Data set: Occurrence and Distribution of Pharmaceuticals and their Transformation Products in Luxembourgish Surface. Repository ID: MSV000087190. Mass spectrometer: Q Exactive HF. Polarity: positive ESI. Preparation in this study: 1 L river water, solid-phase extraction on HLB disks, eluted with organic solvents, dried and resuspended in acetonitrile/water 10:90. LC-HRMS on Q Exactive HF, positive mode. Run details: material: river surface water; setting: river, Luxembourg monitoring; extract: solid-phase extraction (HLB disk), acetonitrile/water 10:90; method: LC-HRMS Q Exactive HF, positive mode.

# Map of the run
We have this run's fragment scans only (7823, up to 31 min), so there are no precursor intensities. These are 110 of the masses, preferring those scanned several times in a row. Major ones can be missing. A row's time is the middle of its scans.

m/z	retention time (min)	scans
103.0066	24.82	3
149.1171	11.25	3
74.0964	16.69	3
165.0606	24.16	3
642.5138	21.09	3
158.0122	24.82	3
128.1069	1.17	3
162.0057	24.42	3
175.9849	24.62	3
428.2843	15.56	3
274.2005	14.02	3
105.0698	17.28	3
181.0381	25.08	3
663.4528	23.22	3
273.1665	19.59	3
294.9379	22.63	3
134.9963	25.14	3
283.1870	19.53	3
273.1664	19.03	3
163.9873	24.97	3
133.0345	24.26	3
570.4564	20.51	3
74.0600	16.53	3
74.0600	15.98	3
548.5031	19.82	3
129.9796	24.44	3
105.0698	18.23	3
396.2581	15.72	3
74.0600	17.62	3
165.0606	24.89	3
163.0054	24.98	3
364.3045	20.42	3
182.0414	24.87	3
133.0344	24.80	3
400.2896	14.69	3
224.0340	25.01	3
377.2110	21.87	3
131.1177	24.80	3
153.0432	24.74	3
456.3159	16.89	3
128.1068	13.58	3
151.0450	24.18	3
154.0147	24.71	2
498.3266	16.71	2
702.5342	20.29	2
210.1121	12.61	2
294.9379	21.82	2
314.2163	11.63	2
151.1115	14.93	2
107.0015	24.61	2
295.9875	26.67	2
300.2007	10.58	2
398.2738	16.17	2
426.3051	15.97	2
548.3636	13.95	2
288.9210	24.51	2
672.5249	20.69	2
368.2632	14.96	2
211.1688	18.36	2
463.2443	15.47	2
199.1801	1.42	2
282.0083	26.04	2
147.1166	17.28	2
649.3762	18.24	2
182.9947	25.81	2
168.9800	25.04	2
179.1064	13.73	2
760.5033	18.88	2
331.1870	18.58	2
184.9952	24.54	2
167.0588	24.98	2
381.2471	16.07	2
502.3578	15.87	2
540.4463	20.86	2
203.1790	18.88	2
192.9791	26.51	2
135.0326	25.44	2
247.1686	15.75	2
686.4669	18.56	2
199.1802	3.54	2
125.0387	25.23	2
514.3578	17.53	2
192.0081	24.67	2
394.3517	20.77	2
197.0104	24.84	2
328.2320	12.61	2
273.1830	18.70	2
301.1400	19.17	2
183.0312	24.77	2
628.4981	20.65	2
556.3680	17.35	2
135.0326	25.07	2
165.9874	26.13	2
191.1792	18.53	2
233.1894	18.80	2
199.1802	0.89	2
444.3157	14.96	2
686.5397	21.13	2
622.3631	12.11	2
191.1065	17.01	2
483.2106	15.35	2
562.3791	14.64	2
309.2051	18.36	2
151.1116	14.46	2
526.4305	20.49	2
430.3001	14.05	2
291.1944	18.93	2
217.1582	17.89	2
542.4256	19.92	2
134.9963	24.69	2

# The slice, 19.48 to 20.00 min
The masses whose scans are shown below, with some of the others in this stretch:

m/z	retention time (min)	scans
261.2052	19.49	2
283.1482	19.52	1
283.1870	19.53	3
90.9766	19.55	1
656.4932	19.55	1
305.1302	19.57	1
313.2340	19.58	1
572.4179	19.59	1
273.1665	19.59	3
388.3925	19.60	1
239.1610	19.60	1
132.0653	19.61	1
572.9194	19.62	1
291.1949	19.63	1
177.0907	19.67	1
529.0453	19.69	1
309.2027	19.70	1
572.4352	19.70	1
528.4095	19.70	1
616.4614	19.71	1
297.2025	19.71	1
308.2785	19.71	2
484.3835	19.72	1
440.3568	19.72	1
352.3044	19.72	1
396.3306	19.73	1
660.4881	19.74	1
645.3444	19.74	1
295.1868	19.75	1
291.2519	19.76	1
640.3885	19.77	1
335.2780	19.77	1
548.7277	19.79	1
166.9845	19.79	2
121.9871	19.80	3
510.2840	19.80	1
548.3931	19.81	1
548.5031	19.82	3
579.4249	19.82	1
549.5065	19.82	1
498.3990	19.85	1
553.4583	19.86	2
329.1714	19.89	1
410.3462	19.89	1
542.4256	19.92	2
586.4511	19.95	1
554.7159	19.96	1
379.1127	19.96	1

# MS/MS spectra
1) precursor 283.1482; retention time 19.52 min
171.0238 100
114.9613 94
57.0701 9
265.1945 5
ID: Likely formula C12H27O3PS ([M+H]+, ion C12H28O3PS+).
Ranked candidates for C12H27O3PS [M+H]+: CCCCOP(=S)(OCCCC)OCCCC, p=0.12; 1-[butoxy(butylsulfanyl)phosphoryl]oxybutane, CCCCOP(=O)(OCCCC)SCCCC, p=0.10; CC(C)COP(=O)(OCC(C)C)SCC(C)C, p=0.05; other, p=0.73
Peak assignments: 57.0701 C4H9+; 114.9613 H4O3PS+ (loss of C12H24); 171.0238 C4H12O3PS+ (loss of C8H16)

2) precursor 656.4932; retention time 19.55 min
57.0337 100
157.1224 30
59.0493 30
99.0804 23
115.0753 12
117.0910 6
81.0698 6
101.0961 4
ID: Likely formula C33H66O11 ([M+NH4]+, ion C33H70NO11+). Class: Organooxygen compounds.
Ranked candidates for C33H66O11 [M+NH4]+: C=CCOCC(C)OCC(C)OCC(C)OCC(C)OCC(C)OCC(C)OCC(C)OCC(C)OCC(C)OCC(C)O (in silico), p=0.10; C=CCOC(C)COC(C)COC(C)COC(C)COC(C)COC(C)COC(C)COC(C)COC(C)COC(C)CO (in silico), p=0.08; CCC(C)(C)C(=O)OCC(C)OCC(C)OCC(C)OCC(C)OCC(C)OCC(C)OCC(C)OCC(C)OCC(C)O, p=0.03; C=CCOCCCOCCCOCCCOCCCOCCCOCCCOCCCOCCCOCCCOCC(C)O, p=0.03; other, p=0.76
Peak assignments: 57.0337 C3H5O+; 59.0493 C3H7O+; 81.0698 C6H9+; 99.0804 C6H11O+; 101.0961 C6H13O+; 115.0753 C6H11O2+; 117.0910 C6H13O2+; 157.1224 C9H17O2+

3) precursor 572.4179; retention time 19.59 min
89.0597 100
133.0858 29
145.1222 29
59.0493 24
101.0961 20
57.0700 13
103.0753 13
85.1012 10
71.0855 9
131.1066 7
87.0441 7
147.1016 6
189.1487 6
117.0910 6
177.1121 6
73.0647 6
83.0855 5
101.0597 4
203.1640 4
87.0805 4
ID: Low-mass fragments fit 89.0597 C4H9O2+, 87.0441 C4H7O2+, 85.1012 C6H13+, 83.0855 C6H11+, 71.0855 C5H11+, 59.0493 C3H7O+, 57.0700 C4H9+. Ranked ion formulas (unconfirmed): C31H58NO8+, score 0.15. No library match.

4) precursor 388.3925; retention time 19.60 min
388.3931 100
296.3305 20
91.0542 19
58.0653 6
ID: [M]+ of C27H50N: N-Benzyldimethylstearyl ammonium, CCCCCCCCCCCCCCCCCC[N+](C)(C)Cc1ccccc1, or an isomer much like it. Class: Benzene and substituted derivatives.
Peak assignments: 58.0653 C3H8N+; 91.0542 C7H7+; 296.3305 C20H42N+ (loss of C7H8); 388.3931 C27H50N+ (precursor)

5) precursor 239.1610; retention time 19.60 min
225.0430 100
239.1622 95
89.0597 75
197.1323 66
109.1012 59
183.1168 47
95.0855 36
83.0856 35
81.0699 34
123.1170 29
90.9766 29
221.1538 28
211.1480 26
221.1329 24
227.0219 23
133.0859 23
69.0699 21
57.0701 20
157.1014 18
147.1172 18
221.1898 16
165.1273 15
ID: Low-mass fragments fit 89.0597 C4H9O2+, 83.0856 C6H11+, 69.0699 C5H9+, 57.0701 C4H9+. No confident formula. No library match.

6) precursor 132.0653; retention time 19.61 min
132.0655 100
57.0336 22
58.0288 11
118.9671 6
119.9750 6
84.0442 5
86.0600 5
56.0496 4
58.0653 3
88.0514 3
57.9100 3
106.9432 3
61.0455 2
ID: Composition C5H10NO3+; not identified further. This scan alone may not settle the call.
Ranked candidates for C5H9NO3 [M+H]+: [2-(hydroxymethyl)-4,5-dihydro-1,3-oxazol-4-yl]methanol, OCC1=NC(CO)CO1, p=0.20; 2-(hydroxymethyl)-3,4-dihydro-2H-pyrrole-3,4-diol, OCC1N=CC(O)C1O, p=0.09; [4-(hydroxymethyl)-5H-1,3-oxazol-4-yl]methanol, OCC1(CO)COC=N1, p=0.05; other, p=0.66
Peak assignments: 56.0496 C3H6N+ (loss of C2H4O3); 57.0336 C3H5O+ (loss of C2H5NO2); 58.0288 C2H4NO+ (loss of C3H6O2); 58.0653 C3H8N+ (loss of C2H2O3); 84.0442 C4H6NO+ (loss of CH4O2); 86.0600 C4H8NO+ (loss of CH2O2); 132.0655 C5H10NO3+ (precursor)

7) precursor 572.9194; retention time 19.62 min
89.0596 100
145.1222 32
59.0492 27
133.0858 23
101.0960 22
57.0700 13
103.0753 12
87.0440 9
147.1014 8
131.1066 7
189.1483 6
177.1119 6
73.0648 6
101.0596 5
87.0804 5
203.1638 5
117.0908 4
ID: Low-mass fragments fit 89.0596 C4H9O2+, 87.0440 C4H7O2+, 59.0492 C3H7O+, 57.0700 C4H9+. No confident formula. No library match.

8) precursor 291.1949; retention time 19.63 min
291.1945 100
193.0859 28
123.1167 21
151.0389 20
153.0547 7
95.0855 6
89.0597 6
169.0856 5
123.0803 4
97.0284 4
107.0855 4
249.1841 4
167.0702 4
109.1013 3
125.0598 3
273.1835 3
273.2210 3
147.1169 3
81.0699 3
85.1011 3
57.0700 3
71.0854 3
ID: Composition C18H27O3+; not identified further.
Peak assignments: 57.0700 C4H9+; 71.0854 C5H11+; 81.0699 C6H9+; 85.1011 C6H13+; 95.0855 C7H11+ (loss of C11H16O3); 97.0284 C5H5O2+ (loss of C13H22O); 107.0855 C8H11+ (loss of C10H16O3); 109.1013 C8H13+ (loss of C10H14O3); 123.0803 C8H11O+ (loss of C10H16O2); 123.1167 C9H15+ (loss of C9H12O3); 125.0598 C7H9O2+ (loss of C11H18O); 147.1169 C11H15+ (loss of C7H12O3); 151.0389 C8H7O3+ (loss of C10H20); 153.0547 C8H9O3+ (loss of C10H18); 167.0702 C9H11O3+ (loss of C9H16); 169.0856 C9H13O3+ (loss of C9H14); 193.0859 C11H13O3+ (loss of C7H14); 249.1841 C16H25O2+ (loss of C2H2O); 273.1835 C18H25O2+ (loss of H2O); 291.1945 C18H27O3+ (precursor)

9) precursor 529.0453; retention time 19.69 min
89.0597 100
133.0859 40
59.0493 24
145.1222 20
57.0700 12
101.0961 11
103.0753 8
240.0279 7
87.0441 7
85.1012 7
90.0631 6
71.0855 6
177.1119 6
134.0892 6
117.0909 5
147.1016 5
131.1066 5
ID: Ranked ion formulas (unconfirmed): C20H17O17+, score 0.75. If C20H17O17+: assigned ions: 89.0597 C4H9O2+, 87.0441 C4H7O2+, 59.0493 C3H7O+, 57.0700 C4H9+. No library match.

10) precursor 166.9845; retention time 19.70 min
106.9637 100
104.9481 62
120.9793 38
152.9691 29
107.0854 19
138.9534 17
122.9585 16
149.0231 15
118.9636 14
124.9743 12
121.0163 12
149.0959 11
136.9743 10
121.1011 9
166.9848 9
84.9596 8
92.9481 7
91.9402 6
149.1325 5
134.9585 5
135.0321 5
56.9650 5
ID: Reads as inorganic or metal-containing ion.

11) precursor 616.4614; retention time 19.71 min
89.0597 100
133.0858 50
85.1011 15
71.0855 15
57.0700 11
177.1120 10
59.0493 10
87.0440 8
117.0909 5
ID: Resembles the [M+NH4]+ spectrum of Polidocanol (CCCCCCCCCCCCOCCOCCOCCOCCOCCOCCOCCOCCOCCO, m/z 600.4681); the precursor differs by +O. Ion C30H66NO11+, neutral C30H62O11. Reads as an extra oxygen (hydroxylated or oxidized form). The scaffold is a hypothesis.
Peak assignments: 57.0700 C4H9+; 59.0493 C3H7O+; 71.0855 C5H11+; 85.1011 C6H13+; 87.0440 C4H7O2+; 89.0597 C4H9O2+; 117.0909 C6H13O2+; 133.0858 C6H13O3+; 177.1120 C8H17O4+

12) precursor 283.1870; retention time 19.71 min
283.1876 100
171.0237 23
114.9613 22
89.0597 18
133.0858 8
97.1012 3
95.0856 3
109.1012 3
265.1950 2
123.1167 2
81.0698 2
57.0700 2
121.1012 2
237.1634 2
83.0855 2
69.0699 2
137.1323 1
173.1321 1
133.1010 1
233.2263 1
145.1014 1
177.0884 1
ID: Low-mass fragments fit 97.1012 C7H13+, 89.0597 C4H9O2+, 83.0855 C6H11+, 81.0698 C6H9+, 69.0699 C5H9+, 57.0700 C4H9+. No confident formula. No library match.

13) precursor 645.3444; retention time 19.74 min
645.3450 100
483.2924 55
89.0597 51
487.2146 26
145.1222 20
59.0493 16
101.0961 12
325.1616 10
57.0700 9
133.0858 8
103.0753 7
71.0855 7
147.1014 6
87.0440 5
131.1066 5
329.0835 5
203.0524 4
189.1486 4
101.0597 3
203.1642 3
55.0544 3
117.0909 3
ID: Likely formula C30H54O13 ([M+Na]+, ion C30H54NaO13+).
Peak assignments: 55.0544 C4H7+; 57.0700 C4H9+; 59.0493 C3H7O+; 71.0855 C5H11+; 87.0440 C4H7O2+; 89.0597 C4H9O2+; 101.0597 C5H9O2+; 101.0961 C6H13O+; 103.0753 C5H11O2+; 117.0909 C6H13O2+; 131.1066 C7H15O2+; 133.0858 C6H13O3+; 145.1222 C8H17O2+; 147.1014 C7H15O3+; 189.1486 C10H21O3+; 203.0524 C6H12NaO6+; 203.1642 C11H23O3+; 325.1616 C15H26NaO6+; 329.0835 C12H18NaO9+; 483.2924 C24H44NaO8+ (loss of C6H10O5); 487.2146 C21H36NaO11+ (loss of C9H18O2); 645.3450 C30H54NaO13+ (precursor)

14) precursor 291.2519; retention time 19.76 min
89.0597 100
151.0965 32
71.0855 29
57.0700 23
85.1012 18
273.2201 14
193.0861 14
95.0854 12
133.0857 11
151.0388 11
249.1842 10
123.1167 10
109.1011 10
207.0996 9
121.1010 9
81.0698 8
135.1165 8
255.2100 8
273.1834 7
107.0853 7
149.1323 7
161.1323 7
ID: Tentatively 2-[2-(2-decoxyethoxy)ethoxy]ethanol, CCCCCCCCCCOCCOCCOCCO or a related isomer (C16H34O4, [M+H]+).
Ranked candidates for C16H34O4 [M+H]+: 2-[2-(2-decoxyethoxy)ethoxy]ethanol, CCCCCCCCCCOCCOCCOCCO, p=0.43; other, p=0.57
Peak assignments: 57.0700 C4H9+; 71.0855 C5H11+; 81.0698 C6H9+; 85.1012 C6H13+; 95.0854 C7H11+; 107.0853 C8H11+; 109.1011 C8H13+; 121.1010 C9H13+; 123.1167 C9H15+; 135.1165 C10H15+; 149.1323 C11H17+; 151.0965 C6H15O4+ (loss of C10H20)

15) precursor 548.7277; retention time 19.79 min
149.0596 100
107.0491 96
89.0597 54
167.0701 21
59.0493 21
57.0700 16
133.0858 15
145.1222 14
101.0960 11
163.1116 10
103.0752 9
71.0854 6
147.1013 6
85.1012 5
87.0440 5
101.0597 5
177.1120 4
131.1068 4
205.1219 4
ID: Low-mass fragments fit 89.0597 C4H9O2+, 85.1012 C6H13+, 71.0854 C5H11+, 59.0493 C3H7O+, 57.0700 C4H9+. No confident formula. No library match.

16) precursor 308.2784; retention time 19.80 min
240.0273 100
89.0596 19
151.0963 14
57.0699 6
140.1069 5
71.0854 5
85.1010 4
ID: Elutes with scan 14, and the two masses fit one molecule, C16H34O4, as [M+H]+ there and [M+NH4]+ here. So this ion is probably C16H38NO4+.

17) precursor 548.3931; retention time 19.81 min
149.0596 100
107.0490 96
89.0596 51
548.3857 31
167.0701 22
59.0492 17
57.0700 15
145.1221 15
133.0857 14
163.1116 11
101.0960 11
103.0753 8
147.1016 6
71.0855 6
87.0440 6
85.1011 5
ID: Tentative composition C32H54NO6+.
Peak assignments: 57.0700 C4H9+; 59.0492 C3H7O+; 71.0855 C5H11+; 85.1011 C6H13+; 87.0440 C4H7O2+; 101.0960 C6H13O+; 103.0753 C5H11O2+; 107.0490 C7H7O+; 145.1221 C8H17O2+; 147.1016 C7H15O3+; 149.0596 C9H9O2+; 163.1116 C11H15O+; 167.0701 C9H11O3+

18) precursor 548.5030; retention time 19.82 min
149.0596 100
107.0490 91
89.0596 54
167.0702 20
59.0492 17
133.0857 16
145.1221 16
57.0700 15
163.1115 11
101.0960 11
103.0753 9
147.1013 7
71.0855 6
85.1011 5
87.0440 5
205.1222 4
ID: Likely Irganox 1076, CCCCCCCCCCCCCCCCCCOC(=O)CCc1cc(C(C)(C)C)c(O)c(C(C)(C)C)c1 or a close isomer (C35H62O3, [M+NH4]+). Class: Fatty Acyls.
Ranked candidates for C35H62O3 [M+NH4]+: Irganox 1076, CCCCCCCCCCCCCCCCCCOC(=O)CCc1cc(C(C)(C)C)c(O)c(C(C)(C)C)c1, p=0.17; octadecyl 3-(2,3-ditert-butyl-4-hydroxyphenyl)propanoate, CCCCCCCCCCCCCCCCCCOC(=O)CCc1ccc(O)c(C(C)(C)C)c1C(C)(C)C, p=0.04; octadecyl 3-(2,6-ditert-butyl-4-hydroxyphenyl)propanoate, CCCCCCCCCCCCCCCCCCOC(=O)CCc1c(C(C)(C)C)cc(O)cc1C(C)(C)C, p=0.04; other, p=0.75
Peak assignments: 57.0700 C4H9+; 59.0492 C3H7O+; 71.0855 C5H11+; 85.1011 C6H13+; 87.0440 C4H7O2+; 101.0960 C6H13O+; 103.0753 C5H11O2+; 107.0490 C7H7O+; 145.1221 C8H17O2+; 147.1013 C7H15O3+; 149.0596 C9H9O2+; 163.1115 C11H15O+; 167.0702 C9H11O3+; 205.1222 C13H17O2+

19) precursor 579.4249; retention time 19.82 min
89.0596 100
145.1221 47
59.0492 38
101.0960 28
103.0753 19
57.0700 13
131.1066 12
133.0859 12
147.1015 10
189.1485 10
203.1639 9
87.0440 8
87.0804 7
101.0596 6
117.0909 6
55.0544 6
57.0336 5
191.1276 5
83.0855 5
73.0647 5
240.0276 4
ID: Ranked ion formulas (unconfirmed): C34H59O7+, score 0.79. If right, neutral C34H58O7, [M+H]+. If C34H59O7+: fragments: 203.1639 C11H23O3+, 191.1276 C9H19O4+, 189.1485 C10H21O3+, 147.1015 C7H15O3+, 145.1221 C8H17O2+, 131.1066 C7H15O2+, 117.0909 C6H13O2+, 103.0753 C5H11O2+, 101.0960 C6H13O+, 101.0596 C5H9O2+, 87.0804 C5H11O+, 87.0440 C4H7O2+, 83.0855 C6H11+, 73.0647 C4H9O+, 59.0492 C3H7O+, 57.0700 C4H9+, 57.0336 C3H5O+, 55.0544 C4H7+. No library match.

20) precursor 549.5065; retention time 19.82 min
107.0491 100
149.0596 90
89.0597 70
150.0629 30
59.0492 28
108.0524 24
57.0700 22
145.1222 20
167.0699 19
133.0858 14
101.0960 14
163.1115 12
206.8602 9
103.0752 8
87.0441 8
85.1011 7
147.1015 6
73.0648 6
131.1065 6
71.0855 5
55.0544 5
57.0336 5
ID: Tentatively Irganox 1076, CCCCCCCCCCCCCCCCCCOC(=O)CCc1cc(C(C)(C)C)c(O)c(C(C)(C)C)c1 or a related isomer (C35H62O3, [M+NH4]+). The selected precursor is its M+1 isotope peak.

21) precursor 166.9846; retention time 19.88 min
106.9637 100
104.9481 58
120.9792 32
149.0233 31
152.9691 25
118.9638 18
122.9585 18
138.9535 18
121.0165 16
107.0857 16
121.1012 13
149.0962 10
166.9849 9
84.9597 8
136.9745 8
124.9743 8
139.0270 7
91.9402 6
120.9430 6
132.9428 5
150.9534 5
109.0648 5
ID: Reads as inorganic or metal-containing ion.

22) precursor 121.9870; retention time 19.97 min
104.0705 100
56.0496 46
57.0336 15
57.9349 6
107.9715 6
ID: Reads as inorganic or metal-containing ion. This scan alone may not settle the call.

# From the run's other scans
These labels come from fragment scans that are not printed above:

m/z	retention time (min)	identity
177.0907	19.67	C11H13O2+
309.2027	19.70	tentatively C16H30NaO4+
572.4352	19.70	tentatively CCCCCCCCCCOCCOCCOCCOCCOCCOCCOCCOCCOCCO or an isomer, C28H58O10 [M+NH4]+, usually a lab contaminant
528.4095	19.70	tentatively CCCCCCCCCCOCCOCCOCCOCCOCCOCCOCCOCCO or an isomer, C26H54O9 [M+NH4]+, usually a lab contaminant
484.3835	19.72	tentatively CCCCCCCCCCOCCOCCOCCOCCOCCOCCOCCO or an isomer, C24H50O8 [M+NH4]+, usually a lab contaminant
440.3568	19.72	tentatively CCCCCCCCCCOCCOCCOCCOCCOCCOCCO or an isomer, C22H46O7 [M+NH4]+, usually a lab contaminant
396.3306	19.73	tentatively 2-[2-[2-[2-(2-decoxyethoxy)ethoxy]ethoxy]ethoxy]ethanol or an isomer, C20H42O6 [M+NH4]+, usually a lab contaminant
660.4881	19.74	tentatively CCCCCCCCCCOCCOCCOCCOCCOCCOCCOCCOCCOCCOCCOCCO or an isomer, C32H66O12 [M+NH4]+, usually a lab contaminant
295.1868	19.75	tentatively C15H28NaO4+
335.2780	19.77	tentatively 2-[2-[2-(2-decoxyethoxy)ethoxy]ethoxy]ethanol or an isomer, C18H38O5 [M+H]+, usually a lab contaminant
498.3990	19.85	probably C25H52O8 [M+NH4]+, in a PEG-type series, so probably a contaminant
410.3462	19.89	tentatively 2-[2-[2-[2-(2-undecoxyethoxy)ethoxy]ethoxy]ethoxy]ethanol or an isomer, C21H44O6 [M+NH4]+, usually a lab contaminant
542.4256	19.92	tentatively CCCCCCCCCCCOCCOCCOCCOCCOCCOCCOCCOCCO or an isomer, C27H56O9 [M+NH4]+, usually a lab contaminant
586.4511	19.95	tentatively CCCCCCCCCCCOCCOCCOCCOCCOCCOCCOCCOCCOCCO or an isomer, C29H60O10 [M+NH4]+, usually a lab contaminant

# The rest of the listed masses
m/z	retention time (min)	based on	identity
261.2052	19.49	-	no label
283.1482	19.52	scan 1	probably C12H27O3PS [M+H]+
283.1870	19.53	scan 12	no label
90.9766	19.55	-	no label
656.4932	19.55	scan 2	probably C33H66O11 [M+NH4]+
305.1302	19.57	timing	probably [M+Na]+ of the molecule that gives 283.1482 (C12H27O3PS)
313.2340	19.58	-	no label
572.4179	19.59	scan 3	no label
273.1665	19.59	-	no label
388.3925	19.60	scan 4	N-Benzyldimethylstearyl ammonium or an isomer, C27H50N [M]+, usually a lab contaminant
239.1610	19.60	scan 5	no label
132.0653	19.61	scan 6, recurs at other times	probably C5H10NO3+ (perhaps background, or a peak's tail)
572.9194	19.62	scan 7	no label
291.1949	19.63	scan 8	C18H27O3+
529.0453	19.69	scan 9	no label
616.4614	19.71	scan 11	probably C30H62O11 [M+NH4]+, in a PEG-type series, so probably a contaminant
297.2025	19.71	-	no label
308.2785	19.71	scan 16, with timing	probably [M+NH4]+ of the molecule that gives 291.2519 (tentatively 2-[2-(2-decoxyethoxy)ethoxy]ethanol or an isomer), usually a lab contaminant
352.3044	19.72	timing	probably [M+NH4]+ of the molecule that gives 335.2780 (C18H38O5), usually a lab contaminant
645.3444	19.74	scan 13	probably C30H54O13 [M+Na]+
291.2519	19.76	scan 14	tentatively 2-[2-(2-decoxyethoxy)ethoxy]ethanol or an isomer, C16H34O4 [M+H]+, usually a lab contaminant
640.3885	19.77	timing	probably [M+NH4]+ of the molecule that gives 645.3444 (C30H54O13)
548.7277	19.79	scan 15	no label
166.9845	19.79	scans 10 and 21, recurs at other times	probably an inorganic or metal-containing ion (perhaps background, or a peak's tail)
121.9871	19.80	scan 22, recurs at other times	probably an inorganic or metal-containing ion (perhaps background, or a peak's tail)
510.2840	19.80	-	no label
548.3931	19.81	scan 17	tentatively C32H54NO6+
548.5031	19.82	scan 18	likely Irganox 1076 or an isomer, C35H62O3 [M+NH4]+, usually a lab contaminant
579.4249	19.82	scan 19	no label
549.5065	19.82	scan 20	perhaps an isotope peak of C35H66NO3+
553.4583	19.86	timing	probably [M+Na]+ of the molecule that gives 548.5031 (likely Irganox 1076 or an isomer), usually a lab contaminant
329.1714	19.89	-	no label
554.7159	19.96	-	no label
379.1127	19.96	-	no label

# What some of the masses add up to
- At 19.52 min, 2 masses probably come from one molecule, C12H27O3PS: 283.1482 [M+H]+ and 305.1302 [M+Na]+.
- At 19.74 min, 2 masses probably come from one molecule, C30H54O13: 645.3444 [M+Na]+ and 640.3885 [M+NH4]+.
- At 19.76 min, 2 masses probably come from one molecule, tentatively 2-[2-(2-decoxyethoxy)ethoxy]ethanol or an isomer (C16H34O4), usually a lab contaminant: 291.2519 [M+H]+ and 308.2785 [M+NH4]+.
- At 19.77 min, 2 masses probably come from one molecule, tentatively 2-[2-[2-(2-decoxyethoxy)ethoxy]ethoxy]ethanol or an isomer (C18H38O5), usually a lab contaminant: 335.2780 [M+H]+ and 352.3044 [M+NH4]+.
- At 19.82 min, 2 masses probably come from one molecule, likely Irganox 1076 or an isomer (C35H62O3), usually a lab contaminant: 548.5031 [M+NH4]+ and 553.4583 [M+Na]+.